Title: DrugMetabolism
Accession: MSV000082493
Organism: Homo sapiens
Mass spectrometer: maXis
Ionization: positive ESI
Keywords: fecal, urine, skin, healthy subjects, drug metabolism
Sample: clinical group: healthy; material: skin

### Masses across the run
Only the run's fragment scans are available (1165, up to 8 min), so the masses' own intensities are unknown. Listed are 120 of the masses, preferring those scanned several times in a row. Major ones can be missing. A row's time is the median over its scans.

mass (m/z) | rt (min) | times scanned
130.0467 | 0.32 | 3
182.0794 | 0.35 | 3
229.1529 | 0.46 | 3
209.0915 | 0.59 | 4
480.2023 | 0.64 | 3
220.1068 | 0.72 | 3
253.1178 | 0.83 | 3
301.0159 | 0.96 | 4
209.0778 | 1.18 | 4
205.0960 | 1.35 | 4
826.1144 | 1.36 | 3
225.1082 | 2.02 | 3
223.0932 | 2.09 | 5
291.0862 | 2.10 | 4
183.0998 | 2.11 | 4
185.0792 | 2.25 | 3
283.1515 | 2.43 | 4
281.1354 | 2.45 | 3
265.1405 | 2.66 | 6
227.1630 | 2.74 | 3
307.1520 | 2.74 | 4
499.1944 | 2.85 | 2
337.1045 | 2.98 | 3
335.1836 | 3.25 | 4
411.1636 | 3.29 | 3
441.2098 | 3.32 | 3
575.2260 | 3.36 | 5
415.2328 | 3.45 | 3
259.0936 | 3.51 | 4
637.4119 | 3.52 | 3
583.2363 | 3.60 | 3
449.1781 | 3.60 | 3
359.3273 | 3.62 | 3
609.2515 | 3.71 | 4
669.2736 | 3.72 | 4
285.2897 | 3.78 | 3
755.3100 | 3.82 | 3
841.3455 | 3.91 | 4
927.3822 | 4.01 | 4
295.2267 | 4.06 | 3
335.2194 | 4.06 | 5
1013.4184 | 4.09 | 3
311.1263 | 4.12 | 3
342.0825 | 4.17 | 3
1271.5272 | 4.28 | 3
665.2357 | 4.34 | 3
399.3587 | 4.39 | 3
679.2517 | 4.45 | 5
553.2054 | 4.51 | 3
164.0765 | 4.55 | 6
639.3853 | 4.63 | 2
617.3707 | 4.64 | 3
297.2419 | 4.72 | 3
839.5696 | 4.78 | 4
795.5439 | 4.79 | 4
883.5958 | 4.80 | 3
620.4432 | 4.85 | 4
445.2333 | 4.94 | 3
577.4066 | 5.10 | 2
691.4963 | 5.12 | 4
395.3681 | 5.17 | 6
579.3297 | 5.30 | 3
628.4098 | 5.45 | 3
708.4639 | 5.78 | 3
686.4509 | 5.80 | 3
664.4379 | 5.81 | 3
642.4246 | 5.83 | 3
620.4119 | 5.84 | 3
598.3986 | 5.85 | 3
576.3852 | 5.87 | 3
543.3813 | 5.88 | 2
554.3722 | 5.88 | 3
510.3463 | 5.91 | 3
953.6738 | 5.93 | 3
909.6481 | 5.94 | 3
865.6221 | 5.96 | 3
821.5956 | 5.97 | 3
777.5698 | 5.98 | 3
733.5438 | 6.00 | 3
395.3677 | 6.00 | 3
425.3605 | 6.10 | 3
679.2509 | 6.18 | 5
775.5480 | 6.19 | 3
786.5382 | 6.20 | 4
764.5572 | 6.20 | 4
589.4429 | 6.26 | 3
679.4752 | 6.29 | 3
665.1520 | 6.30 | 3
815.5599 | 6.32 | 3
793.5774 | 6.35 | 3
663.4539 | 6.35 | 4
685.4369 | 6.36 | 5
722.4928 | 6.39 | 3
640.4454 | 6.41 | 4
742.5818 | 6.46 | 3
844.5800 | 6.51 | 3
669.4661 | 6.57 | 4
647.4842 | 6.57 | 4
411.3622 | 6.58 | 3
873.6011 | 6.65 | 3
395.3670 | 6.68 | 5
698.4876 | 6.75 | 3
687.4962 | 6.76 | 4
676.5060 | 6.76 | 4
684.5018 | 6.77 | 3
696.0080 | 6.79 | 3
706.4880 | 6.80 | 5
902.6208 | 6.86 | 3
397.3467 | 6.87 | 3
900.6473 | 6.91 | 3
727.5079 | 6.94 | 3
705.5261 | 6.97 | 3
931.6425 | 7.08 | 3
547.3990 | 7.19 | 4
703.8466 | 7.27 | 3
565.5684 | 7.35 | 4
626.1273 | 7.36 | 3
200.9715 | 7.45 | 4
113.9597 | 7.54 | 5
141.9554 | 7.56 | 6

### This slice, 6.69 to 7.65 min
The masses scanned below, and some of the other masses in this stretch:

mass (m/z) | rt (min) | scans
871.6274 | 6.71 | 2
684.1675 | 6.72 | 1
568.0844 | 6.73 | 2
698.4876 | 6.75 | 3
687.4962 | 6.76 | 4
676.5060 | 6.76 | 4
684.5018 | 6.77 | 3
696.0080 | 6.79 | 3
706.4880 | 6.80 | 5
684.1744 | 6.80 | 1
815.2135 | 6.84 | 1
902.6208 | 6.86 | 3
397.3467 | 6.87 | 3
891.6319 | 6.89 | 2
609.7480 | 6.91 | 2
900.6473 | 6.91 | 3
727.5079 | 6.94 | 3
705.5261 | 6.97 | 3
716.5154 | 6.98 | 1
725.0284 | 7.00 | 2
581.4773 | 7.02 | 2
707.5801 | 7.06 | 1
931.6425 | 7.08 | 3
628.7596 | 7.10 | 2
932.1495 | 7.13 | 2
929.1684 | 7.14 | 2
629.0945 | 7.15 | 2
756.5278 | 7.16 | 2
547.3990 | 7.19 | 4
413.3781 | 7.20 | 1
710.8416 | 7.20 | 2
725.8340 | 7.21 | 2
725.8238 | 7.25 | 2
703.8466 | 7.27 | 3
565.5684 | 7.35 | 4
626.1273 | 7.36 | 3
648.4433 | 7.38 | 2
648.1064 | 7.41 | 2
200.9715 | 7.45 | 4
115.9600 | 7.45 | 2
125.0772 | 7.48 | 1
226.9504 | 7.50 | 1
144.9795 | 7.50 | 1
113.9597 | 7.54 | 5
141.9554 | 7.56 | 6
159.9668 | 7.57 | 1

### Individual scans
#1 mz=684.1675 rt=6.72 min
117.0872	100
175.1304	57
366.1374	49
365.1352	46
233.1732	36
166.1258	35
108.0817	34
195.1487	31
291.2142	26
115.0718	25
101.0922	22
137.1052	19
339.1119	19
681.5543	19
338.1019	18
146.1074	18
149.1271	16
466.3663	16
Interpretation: Fragments with one fitting formula: 108.0817 C7H10N+.

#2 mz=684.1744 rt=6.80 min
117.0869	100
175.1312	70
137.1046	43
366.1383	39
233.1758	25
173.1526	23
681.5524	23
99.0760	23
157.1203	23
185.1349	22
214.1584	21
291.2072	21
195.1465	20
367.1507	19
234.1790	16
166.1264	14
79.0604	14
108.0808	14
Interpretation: Fragments with one fitting formula: 108.0808 C7H10N+.

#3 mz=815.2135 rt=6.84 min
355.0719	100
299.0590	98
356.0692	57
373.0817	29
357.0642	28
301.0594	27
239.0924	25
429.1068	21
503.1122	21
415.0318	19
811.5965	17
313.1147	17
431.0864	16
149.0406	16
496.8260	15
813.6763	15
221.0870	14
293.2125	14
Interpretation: Reads as siloxane background ion. This scan alone may not settle the call.

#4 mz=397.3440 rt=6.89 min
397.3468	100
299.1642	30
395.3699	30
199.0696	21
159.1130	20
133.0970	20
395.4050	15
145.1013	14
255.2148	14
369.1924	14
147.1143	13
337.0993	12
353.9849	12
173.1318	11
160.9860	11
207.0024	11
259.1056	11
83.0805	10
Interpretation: Best ion formula, uncertain: C28H45O+. This scan alone may not settle the call. Much of the strong signal is not assigned to this ion.

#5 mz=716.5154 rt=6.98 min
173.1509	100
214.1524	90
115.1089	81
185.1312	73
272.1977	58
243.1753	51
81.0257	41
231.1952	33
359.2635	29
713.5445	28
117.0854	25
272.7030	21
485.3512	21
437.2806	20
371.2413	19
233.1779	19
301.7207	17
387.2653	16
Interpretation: Not annotated.

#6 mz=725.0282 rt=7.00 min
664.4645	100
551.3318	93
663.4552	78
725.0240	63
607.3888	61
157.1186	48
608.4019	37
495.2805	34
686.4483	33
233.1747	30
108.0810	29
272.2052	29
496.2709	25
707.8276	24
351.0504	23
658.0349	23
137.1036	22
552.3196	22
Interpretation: Fragments with one fitting formula: 108.0810 C7H10N+.

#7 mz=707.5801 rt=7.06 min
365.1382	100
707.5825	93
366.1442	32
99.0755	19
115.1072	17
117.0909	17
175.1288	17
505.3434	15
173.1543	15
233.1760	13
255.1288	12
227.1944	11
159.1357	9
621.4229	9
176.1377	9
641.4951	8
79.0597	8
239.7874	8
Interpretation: Fragments with one fitting formula: 173.1543 C10H21O2+.

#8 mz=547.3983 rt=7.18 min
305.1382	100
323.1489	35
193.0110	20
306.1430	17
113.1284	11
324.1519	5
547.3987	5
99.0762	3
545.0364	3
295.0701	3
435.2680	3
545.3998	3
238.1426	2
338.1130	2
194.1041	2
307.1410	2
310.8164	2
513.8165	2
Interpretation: Ion C33H55O6+, likely [M+H]+ of C33H54O6; structure open. Class: Benzene and substituted derivatives.
Assigned peaks:
  193.0110 = C9H5O5+
  305.1382 = C17H21O5+
  323.1489 = C17H23O6+
  547.3987 = precursor

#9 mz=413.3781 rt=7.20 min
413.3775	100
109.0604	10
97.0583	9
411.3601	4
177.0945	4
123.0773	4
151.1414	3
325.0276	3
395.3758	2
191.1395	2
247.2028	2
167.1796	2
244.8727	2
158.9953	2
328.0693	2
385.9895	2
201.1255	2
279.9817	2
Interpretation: Best ion formula, uncertain: C29H49O+. This scan alone may not settle the call.

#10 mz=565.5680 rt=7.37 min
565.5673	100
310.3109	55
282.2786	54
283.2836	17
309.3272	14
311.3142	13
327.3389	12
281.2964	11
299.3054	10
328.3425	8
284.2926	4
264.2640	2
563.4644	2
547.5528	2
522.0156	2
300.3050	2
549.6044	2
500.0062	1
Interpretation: [M+H]+ of C36H72N2O2; probably N-[2-(hexadecanoylamino)ethyl]octadecanamide, CCCCCCCCCCCCCCCCCC(=O)NCCNC(=O)CCCCCCCCCCCCCCC or a near isomer.
Assigned peaks:
  281.2964 = C18H37N2+
  282.2786 = C18H36NO+
  284.2926 = C18H38NO+
  299.3054 = C18H39N2O+
  309.3272 = C20H41N2+
  310.3109 = C20H40NO+
  327.3389 = C20H43N2O+
  565.5673 = precursor

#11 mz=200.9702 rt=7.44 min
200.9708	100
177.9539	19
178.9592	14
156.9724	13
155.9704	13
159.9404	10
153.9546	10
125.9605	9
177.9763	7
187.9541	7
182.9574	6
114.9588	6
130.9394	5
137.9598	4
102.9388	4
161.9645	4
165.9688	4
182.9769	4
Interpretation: Reads as inorganic or metal-containing ion. This scan alone may not settle the call.

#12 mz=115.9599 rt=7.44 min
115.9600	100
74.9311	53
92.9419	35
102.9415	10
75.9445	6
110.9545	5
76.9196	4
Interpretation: Reads as inorganic or metal-containing ion.

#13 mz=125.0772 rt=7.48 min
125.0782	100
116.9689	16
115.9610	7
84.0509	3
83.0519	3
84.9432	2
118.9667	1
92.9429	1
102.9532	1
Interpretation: Reads as inorganic or metal-containing ion.

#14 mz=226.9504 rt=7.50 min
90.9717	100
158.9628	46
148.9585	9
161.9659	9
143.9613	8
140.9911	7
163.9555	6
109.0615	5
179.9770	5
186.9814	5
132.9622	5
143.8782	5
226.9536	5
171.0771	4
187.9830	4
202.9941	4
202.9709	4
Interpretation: Reads as salt cluster ion. This scan alone may not settle the call.

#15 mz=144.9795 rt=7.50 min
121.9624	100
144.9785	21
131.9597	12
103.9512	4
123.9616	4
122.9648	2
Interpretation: Reads as inorganic or metal-containing ion. This scan alone may not settle the call.

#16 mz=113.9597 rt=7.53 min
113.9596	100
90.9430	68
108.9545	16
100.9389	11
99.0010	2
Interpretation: Reads as inorganic or metal-containing ion.

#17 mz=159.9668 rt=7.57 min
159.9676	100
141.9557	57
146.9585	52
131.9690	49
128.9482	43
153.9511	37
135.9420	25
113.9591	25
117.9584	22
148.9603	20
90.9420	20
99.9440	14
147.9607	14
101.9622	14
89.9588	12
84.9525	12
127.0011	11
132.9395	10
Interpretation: Reads as inorganic or metal-containing ion. This scan alone may not settle the call.

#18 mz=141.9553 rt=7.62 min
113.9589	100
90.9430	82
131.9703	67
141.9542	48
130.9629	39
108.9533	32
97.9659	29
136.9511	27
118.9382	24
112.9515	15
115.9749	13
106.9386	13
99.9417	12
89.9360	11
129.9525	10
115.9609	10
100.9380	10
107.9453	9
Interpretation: Reads as inorganic or metal-containing ion.

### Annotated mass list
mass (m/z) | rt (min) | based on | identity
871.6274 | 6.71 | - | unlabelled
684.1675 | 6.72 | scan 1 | unlabelled
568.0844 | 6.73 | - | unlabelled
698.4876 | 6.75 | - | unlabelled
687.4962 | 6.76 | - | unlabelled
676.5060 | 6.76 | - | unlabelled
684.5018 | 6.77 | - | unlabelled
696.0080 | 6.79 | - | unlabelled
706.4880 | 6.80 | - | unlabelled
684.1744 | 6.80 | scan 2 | unlabelled
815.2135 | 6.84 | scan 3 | probably a siloxane background ion
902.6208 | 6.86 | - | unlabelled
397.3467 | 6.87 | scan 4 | tentatively C28H45O+ (the spectrum may be mixed)
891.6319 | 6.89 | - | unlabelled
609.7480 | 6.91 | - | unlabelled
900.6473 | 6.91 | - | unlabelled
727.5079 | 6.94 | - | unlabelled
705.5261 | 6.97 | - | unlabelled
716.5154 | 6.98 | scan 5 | unlabelled
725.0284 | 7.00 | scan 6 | unlabelled
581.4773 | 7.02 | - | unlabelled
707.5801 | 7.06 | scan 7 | unlabelled
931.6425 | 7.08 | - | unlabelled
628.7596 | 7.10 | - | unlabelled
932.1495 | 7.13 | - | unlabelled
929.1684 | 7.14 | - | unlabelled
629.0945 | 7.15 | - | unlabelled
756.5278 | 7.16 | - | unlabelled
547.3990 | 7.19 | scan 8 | probably C33H54O6 [M+H]+
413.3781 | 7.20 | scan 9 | tentatively C29H49O+
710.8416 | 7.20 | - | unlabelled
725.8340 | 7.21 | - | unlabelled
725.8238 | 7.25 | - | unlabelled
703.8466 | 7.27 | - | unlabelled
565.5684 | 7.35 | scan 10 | likely N-[2-(hexadecanoylamino)ethyl]octadecanamide or an isomer, C36H72N2O2 [M+H]+, usually a lab contaminant
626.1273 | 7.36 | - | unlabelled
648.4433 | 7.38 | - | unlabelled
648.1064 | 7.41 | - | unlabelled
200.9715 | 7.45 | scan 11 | probably an inorganic or metal-containing ion
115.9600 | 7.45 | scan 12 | probably an inorganic or metal-containing ion
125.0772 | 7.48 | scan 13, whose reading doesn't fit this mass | unlabelled
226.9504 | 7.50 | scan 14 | probably a salt cluster ion
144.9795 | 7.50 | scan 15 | probably an inorganic or metal-containing ion
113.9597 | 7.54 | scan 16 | probably an inorganic or metal-containing ion
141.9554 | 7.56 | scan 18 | probably an inorganic or metal-containing ion
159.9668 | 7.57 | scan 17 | probably an inorganic or metal-containing ion